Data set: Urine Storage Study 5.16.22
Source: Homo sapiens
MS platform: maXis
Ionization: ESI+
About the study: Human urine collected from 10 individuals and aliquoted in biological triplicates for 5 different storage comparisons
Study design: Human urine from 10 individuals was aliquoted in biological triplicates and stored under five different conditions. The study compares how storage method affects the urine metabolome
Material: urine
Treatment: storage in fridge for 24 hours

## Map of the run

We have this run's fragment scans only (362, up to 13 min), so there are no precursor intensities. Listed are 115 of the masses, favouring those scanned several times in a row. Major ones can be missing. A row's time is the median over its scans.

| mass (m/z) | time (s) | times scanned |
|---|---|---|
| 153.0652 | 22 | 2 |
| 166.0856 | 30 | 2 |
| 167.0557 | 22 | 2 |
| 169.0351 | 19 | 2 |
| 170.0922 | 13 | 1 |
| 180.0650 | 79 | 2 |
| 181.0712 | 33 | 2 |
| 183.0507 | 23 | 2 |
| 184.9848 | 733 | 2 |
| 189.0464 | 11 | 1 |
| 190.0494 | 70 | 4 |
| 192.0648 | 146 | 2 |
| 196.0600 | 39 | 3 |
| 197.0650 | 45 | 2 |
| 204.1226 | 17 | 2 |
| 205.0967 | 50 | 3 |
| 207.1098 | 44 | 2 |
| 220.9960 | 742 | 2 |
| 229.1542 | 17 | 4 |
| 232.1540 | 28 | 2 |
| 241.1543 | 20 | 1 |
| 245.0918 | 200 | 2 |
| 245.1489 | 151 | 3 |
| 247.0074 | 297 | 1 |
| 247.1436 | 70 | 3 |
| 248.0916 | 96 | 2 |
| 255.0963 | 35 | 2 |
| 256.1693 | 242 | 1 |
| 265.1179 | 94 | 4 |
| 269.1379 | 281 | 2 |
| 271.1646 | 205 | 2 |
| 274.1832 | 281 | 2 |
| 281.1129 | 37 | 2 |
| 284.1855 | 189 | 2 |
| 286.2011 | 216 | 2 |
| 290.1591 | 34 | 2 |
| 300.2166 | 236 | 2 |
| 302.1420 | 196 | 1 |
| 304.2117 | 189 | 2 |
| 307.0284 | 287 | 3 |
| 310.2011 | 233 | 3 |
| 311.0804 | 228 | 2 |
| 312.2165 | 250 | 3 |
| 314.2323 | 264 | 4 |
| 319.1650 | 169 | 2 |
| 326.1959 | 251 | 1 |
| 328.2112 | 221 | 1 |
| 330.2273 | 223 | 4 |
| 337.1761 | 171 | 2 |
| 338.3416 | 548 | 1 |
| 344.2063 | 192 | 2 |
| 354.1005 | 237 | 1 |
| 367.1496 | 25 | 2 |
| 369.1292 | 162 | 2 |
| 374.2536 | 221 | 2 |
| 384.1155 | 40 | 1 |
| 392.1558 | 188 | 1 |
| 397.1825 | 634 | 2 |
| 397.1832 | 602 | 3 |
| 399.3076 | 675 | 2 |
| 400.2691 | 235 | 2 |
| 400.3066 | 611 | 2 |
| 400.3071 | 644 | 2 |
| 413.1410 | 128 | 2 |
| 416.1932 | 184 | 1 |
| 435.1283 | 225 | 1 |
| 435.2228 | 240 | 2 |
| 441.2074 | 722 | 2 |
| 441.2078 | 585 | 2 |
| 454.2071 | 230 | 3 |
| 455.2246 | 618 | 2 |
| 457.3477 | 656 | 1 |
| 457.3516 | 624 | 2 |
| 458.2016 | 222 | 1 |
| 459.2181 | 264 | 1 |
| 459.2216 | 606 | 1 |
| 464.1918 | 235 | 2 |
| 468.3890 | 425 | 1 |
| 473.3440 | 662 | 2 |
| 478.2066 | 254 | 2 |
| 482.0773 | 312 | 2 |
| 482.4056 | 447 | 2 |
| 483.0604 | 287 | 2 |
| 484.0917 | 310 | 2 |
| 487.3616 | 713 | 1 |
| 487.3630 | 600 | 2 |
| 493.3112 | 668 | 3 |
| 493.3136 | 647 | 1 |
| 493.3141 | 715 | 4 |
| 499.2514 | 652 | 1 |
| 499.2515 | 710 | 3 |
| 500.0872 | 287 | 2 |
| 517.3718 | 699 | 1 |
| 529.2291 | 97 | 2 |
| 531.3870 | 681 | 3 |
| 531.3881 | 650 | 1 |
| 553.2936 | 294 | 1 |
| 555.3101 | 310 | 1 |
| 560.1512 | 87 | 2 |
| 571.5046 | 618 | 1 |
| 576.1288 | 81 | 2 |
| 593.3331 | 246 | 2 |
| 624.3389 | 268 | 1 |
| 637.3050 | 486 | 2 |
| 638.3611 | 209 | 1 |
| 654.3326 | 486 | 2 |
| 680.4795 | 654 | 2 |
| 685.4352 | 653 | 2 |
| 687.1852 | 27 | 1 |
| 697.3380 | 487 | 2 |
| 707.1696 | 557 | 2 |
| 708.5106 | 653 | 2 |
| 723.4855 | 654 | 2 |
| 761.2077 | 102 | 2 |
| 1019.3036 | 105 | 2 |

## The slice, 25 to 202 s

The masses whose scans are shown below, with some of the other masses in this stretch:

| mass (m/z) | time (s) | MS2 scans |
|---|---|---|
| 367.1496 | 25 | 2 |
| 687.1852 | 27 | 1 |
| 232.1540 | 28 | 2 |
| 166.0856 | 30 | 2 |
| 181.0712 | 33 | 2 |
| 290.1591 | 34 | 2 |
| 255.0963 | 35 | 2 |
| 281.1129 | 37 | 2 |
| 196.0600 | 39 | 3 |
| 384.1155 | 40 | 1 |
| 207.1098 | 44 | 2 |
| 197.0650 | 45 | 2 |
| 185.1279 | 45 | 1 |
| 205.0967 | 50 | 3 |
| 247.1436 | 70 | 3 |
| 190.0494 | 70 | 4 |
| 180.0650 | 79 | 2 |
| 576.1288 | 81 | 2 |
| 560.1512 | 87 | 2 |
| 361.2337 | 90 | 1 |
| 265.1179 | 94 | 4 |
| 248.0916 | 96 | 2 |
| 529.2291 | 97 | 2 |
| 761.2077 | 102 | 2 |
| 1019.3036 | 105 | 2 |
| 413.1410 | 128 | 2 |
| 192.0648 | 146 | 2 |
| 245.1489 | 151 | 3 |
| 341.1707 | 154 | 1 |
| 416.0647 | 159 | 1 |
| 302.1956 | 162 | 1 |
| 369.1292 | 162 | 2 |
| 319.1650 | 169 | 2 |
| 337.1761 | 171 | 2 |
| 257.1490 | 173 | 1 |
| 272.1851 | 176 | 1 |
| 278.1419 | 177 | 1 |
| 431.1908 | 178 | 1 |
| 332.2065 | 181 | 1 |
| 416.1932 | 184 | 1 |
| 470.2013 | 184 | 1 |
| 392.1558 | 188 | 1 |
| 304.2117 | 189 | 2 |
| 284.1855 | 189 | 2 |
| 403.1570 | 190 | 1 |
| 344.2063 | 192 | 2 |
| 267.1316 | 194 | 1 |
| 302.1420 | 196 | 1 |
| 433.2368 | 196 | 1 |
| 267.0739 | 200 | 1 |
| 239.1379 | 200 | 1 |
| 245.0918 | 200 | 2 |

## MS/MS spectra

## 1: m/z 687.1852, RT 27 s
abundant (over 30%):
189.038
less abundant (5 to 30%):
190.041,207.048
Ranked ion formulas (unconfirmed): C31H36NaO16+, score 0.28.

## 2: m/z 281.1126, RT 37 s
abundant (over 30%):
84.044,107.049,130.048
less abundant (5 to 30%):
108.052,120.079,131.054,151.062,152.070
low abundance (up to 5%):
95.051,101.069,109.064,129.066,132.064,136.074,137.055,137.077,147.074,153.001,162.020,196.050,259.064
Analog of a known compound (NC(=O)CCC(NC(=O)CCc1ccccc1)C(=O)O); mass difference +1.9793, +O -CH2. (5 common, 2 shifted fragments) Ion C13H17N2O5+, neutral C13H16N2O5. The formula is firmer than the structure.
Assigned peaks: 84.044 C4H6NO+; 107.049 C7H7O+; 129.066 C5H9N2O2+; 130.048 C5H8NO3+; 152.070 C8H10NO2+

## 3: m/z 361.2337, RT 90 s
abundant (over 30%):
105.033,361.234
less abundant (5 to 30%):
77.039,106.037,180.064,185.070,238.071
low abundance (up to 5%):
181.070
Ranked ion formulas (unconfirmed): C17H33N2O6+, score 0.38. Fragments with one fitting formula: 77.039 C6H5+.

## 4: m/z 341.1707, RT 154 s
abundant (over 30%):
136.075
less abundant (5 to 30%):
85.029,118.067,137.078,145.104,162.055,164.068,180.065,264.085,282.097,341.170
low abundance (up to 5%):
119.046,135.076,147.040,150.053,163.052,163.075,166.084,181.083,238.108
Losses from the precursor: C3H9N to 282.097. Fragments with one fitting formula: 85.029 C4H5O2+.

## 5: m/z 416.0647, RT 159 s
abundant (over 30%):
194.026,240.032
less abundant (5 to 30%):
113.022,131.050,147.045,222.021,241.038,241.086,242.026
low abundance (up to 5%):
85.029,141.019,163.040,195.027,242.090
Ion C16H18NO10S+, likely [M+H]+ of C16H17NO10S; structure open. Estimated probability 0.89.
Assigned peaks: 194.026 C9H8NO2S+; 222.021 C10H8NO3S+; 240.032 C10H10NO4S+; 241.038 C10H11NO4S+•; 241.086 C15H13O3+; 242.026 C13H8NO2S+

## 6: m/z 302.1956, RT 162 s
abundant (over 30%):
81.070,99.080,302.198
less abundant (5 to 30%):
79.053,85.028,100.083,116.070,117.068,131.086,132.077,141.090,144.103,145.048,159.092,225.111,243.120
Ranked ion formulas (unconfirmed): C15H28NO5+, score 0.58. The first would be C15H27NO5 as [M+H]+. Under C15H28NO5+: assigned ions: 225.111 C12H17O4+, 145.048 C6H9O4+, 141.090 C8H13O2+, 131.086 C10H11+, 116.070 C5H10NO2+, 99.080 C6H11O+, 85.028 C4H5O2+, 81.070 C6H9+, 79.053 C6H7+. Losses from the precursor: C3H9N to 243.120.

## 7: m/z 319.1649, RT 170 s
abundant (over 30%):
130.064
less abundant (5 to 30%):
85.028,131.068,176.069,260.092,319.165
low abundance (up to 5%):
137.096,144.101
[M+H]+ of C17H22N2O4; best candidate, uncertain: C[N+](C)(C)CC(CC(=O)[O-])OC(=O)Cc1c[nH]c2ccccc12. Estimated probability 0.63. Likely class: Indoles and derivatives.
Assigned peaks: 85.028 C4H5O2+; 130.064 C9H8N+; 144.101 C7H14NO2+; 176.069 C10H10NO2+; 319.165 precursor
Possible structures for C17H22N2O4 [M+H]+ (probability): C[N+](C)(C)CC(CC(=O)[O-])OC(=O)Cc1c[nH]c2ccccc12 (0.63); none of these (0.37)

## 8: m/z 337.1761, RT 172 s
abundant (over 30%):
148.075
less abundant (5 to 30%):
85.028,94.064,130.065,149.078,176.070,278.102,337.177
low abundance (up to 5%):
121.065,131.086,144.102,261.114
Ion formula probably C17H25N2O5+. Estimated probability 0.66.
Assigned peaks: 85.028 C4H5O2+; 130.065 C9H8N+; 148.075 C9H10NO+; 176.070 C10H10NO2+; 278.102 C14H16NO5+ (C3H9N lost); 337.177 precursor
Possible structures for C17H24N2O5 [M+H]+ (probability): C[N+](C)(C)CC(CC(=O)[O-])OC(=O)CCC(=O)Nc1ccccc1 (in silico) (0.14); none of these (0.86)

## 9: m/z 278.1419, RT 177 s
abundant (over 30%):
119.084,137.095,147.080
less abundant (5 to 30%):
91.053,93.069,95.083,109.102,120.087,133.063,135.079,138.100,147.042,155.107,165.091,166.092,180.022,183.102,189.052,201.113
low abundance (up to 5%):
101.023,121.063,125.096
Ion C12H24NO4S+, likely [M+NH4]+ of C12H20O4S; structure open. Estimated probability 0.73.
Assigned peaks: 91.053 C7H7+; 93.069 C7H9+; 101.023 C4H5O3+; 119.084 C9H11+; 121.063 C8H9O+; 125.096 C8H13O+; 135.079 C9H11O+; 137.095 C9H13O+; 147.080 C10H11O+; 165.091 C10H13O2+

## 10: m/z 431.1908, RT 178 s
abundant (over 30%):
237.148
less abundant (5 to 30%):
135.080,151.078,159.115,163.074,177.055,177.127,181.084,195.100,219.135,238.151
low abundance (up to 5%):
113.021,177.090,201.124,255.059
Ion C20H31O10+, likely [M+H]+ of C20H30O10; structure open. Estimated probability 0.71.
Assigned peaks: 135.080 C9H11O+; 163.074 C10H11O2+; 177.055 C10H9O3+; 177.090 C11H13O2+; 177.127 C12H17O+; 181.084 C10H13O3+; 195.100 C11H15O3+; 237.148 C14H21O3+

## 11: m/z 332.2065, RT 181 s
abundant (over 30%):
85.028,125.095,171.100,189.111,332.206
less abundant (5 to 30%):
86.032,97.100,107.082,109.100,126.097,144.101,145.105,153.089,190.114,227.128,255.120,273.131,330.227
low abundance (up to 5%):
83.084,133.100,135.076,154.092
Lipid: CAR 9:1;O2 (C16H29NO6, [M+H]+). The places of the oxygens and of any double bond are not determined.
Assigned peaks: 85.028 C4H5O2+; 109.100 C8H13+; 125.095 C8H13O+; 144.101 C7H14NO2+; 189.111 C9H17O4+; 227.128 C15H17NO+•; 255.120 C13H19O5+; 273.131 C13H21O6+ (C3H9N lost); 332.206 precursor

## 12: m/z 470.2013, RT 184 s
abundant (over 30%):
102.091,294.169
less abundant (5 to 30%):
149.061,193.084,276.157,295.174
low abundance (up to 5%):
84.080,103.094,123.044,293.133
Ion formula probably C22H32NO10+. Estimated probability 0.66.
Assigned peaks: 84.080 C5H10N+; 102.091 C5H12NO+; 193.084 C11H13O3+; 276.157 C16H22NO3+; 294.169 C16H24NO4+

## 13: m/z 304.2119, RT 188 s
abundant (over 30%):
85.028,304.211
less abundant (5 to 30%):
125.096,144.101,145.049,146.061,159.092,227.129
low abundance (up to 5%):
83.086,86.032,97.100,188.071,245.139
Lipid: CAR 8:0;O (C15H29NO5, [M+H]+).
Assigned peaks: 83.086 C6H11+; 85.028 C4H5O2+; 97.100 C7H13+; 125.096 C8H13O+; 144.101 C7H14NO2+; 145.049 C6H9O4+; 304.211 precursor

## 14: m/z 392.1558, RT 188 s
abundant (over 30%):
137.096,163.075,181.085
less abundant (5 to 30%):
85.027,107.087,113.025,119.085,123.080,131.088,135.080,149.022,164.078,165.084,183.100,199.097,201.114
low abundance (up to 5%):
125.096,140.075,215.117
Ion C16H26NO10+, likely [M+NH4]+ of C16H22O10; structure open. Estimated probability 0.95.
Assigned peaks: 119.085 C9H11+; 123.080 C8H11O+; 125.096 C8H13O+; 135.080 C9H11O+; 137.096 C9H13O+; 149.022 C8H5O3+; 163.075 C10H11O2+; 181.085 C10H13O3+; 183.100 C10H15O3+; 199.097 C10H15O4+; 201.114 C13H15NO+•
Possible structures for C16H22O10 [M+NH4]+ (probability): CC(=CC1C(C(=O)OC2OC(C(=O)O)C(O)C(O)C2O)C1(C)C)C(=O)O (0.13); none of these (0.87)

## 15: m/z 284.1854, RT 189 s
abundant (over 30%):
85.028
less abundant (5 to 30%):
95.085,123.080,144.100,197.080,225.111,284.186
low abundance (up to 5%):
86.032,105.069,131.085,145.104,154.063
[M+H]+ of CAR 8:2, C15H25NO4 (rule-based lipid annotation). Double-bond position and branching are not determined.
Assigned peaks: 85.028 C4H5O2+; 95.085 C7H11+; 105.069 C8H9+; 123.080 C8H11O+; 144.100 C7H14NO2+; 197.080 C10H13O4+ (C5H13N lost); 225.111 C12H17O4+ (C3H9N lost); 284.186 precursor

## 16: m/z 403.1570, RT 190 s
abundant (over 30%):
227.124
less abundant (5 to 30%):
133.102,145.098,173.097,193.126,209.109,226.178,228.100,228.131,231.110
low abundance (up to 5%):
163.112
Ion C16H28NaO10+, likely [M+Na]+ of C16H28O10; structure open. Estimated probability 0.78.
Assigned peaks: 133.102 C10H13+; 227.124 C10H20NaO4+

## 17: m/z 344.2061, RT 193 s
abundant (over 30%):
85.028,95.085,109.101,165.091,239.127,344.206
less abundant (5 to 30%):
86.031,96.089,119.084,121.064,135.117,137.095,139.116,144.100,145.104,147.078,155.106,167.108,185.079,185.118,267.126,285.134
Composition C17H30NO6+; not identified further. Estimated probability 0.96.
Assigned peaks: 85.028 C4H5O2+; 95.085 C7H11+; 109.101 C8H13+; 119.084 C9H11+; 121.064 C8H9O+; 135.117 C10H15+; 137.095 C9H13O+; 155.106 C9H15O2+; 165.091 C10H13O2+; 185.079 C9H13O4+; 239.127 C13H19O4+; 344.206 precursor

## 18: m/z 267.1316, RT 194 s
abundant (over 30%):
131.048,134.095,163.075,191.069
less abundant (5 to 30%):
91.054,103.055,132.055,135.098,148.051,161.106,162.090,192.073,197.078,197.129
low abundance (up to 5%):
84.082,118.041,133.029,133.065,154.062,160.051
Fragments with one fitting formula: 161.106 C10H13N2+, 134.095 C9H12N+.

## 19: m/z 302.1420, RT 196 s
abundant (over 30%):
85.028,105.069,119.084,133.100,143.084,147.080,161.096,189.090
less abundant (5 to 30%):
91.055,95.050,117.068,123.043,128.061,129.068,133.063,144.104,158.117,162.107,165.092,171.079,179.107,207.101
Ion formula probably C14H24NO4S+. Estimated probability 0.50.
Assigned peaks: 85.028 C4H5O2+; 105.069 C8H9+; 117.068 C9H9+; 119.084 C9H11+; 123.043 C7H7O2+; 128.061 C10H8+•; 133.100 C10H13+; 147.080 C10H11O+; 158.117 C8H16NO2+; 161.096 C11H13O+; 189.090 C12H13O2+; 207.101 C12H15O3+

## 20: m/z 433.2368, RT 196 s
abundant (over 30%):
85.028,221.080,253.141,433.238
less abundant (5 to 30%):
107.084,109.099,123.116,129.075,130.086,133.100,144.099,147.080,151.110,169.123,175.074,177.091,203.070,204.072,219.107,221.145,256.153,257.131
Ion formula probably C20H37N2O6S+. A better scan would help confirm this. Estimated probability 0.71.
Assigned peaks: 85.028 C4H5O2+; 123.116 C9H15+; 130.086 C6H12NO2+; 133.100 C10H13+; 147.080 C10H11O+; 175.074 C11H11O2+; 177.091 C11H13O2+; 203.070 C12H11O3+; 221.080 C12H13O4+; 253.141 C14H21O4+; 256.153 C13H22NO4+; 257.131 C12H21N2O2S+; 433.238 precursor

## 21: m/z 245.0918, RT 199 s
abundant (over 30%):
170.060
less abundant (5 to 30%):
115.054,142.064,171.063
Ion C13H13N2O3+, likely [M+H]+ of C13H12N2O3; structure open. Estimated probability 1.00. Likely class: Carboxylic acids and derivatives.
Assigned peaks: 115.054 C9H7+; 142.064 C10H8N+; 170.060 C11H8NO+ (C2H5NO2 lost)

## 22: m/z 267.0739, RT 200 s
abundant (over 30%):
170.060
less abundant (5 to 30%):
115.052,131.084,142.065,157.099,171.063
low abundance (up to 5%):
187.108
Comes out with scan 21, and together they fit one molecule, C13H12N2O3, as [M+H]+ there and [M+Na]+ here. The ion is then C13H12N2NaO3+.
Assigned peaks: 142.065 C10H8N+; 170.060 C11H8NO+ (C2H4NNaO2 lost)

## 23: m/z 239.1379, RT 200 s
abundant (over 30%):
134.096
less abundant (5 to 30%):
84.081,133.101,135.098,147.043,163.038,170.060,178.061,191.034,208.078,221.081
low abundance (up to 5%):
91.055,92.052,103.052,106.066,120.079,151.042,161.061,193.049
Ion C12H19N2O3+, likely [M+H]+ of C12H18N2O3; structure open. Estimated probability 0.90. Likely class: Carboxylic acids and derivatives. A better scan would help confirm this.
Assigned peaks: 84.081 C5H10N+; 133.101 C10H13+; 134.096 C9H12N+; 147.043 C9H7O2+
Possible structures for C12H18N2O3 [M+H]+ (probability): CC(=O)NC(CCCCn1cccc1)C(=O)O (in silico) (0.19); none of these (0.81)

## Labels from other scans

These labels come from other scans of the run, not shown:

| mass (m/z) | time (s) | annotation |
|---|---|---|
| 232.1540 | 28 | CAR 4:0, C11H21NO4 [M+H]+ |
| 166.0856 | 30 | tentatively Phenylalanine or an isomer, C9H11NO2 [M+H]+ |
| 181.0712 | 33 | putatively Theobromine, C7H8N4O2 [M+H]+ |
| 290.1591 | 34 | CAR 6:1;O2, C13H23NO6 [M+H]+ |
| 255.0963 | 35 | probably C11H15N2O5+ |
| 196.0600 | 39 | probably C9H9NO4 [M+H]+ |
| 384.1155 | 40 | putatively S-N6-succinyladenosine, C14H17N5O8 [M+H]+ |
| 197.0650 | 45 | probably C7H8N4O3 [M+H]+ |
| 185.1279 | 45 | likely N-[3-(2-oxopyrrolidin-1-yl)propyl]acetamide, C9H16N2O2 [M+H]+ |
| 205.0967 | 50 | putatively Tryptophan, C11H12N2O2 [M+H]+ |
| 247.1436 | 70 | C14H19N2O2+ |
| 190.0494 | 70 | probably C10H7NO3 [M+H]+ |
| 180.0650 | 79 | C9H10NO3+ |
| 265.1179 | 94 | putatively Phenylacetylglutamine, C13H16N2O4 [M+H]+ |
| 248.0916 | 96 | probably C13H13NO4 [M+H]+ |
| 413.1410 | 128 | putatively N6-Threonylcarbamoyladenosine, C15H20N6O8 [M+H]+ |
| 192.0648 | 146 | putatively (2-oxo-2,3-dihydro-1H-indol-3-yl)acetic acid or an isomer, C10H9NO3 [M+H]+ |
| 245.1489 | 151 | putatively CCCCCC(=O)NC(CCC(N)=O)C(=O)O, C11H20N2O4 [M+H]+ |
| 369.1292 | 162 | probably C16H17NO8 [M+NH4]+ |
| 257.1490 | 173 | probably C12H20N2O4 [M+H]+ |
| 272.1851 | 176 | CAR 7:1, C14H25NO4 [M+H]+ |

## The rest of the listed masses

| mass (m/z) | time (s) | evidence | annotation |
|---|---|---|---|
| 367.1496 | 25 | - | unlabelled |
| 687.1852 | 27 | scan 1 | unlabelled |
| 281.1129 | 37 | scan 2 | C13H17N2O5+ |
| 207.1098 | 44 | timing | probably [M+Na]+ of the molecule that gives 185.1279 (likely N-[3-(2-oxopyrrolidin-1-yl)propyl]acetamide) |
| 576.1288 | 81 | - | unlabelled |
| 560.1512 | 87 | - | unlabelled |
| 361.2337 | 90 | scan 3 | unlabelled |
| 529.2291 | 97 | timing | probably [2M+H]+ of the molecule that gives 265.1179 (putatively Phenylacetylglutamine) |
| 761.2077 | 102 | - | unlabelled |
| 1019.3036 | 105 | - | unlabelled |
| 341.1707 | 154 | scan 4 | unlabelled |
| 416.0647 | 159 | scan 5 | probably C16H17NO10S [M+H]+ |
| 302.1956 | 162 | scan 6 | unlabelled |
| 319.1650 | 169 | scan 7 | tentatively C[N+](C)(C)CC(CC(=O)[O-])OC(=O)Cc1c[nH]c2ccccc12, C17H22N2O4 [M+H]+ |
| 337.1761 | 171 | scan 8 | tentatively C17H25N2O5+ |
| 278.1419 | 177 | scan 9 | probably C12H20O4S [M+NH4]+ |
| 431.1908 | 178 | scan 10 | probably C20H30O10 [M+H]+ |
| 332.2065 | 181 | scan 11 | CAR 9:1;O2, C16H29NO6 [M+H]+ |
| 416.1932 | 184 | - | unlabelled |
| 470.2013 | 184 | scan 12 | tentatively C22H32NO10+ |
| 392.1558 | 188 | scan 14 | probably C16H22O10 [M+NH4]+ |
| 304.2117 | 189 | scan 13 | CAR 8:0;O, C15H29NO5 [M+H]+ |
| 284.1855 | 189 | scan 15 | CAR 8:2, C15H25NO4 [M+H]+ |
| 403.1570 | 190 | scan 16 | probably C16H28O10 [M+Na]+ |
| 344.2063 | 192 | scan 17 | C17H30NO6+ |
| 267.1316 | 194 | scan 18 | unlabelled |
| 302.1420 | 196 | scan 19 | tentatively C14H24NO4S+ |
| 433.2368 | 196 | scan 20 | tentatively C20H37N2O6S+ |
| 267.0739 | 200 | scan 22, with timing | probably [M+Na]+ of the molecule that gives 245.0918 (C13H12N2O3) |
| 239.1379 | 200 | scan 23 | probably C12H18N2O3 [M+H]+ |
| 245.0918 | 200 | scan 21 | probably C13H12N2O3 [M+H]+ |

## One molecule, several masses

- At 45 s, 2 masses probably come from one molecule, likely N-[3-(2-oxopyrrolidin-1-yl)propyl]acetamide (C9H16N2O2): 185.1279 [M+H]+ and 207.1098 [M+Na]+.
- At 94 s, 2 masses probably come from one molecule, putatively Phenylacetylglutamine (C13H16N2O4): 265.1179 [M+H]+ and 529.2291 [2M+H]+.
- At 200 s, 2 masses probably come from one molecule, C13H12N2O3: 245.0918 [M+H]+ and 267.0739 [M+Na]+.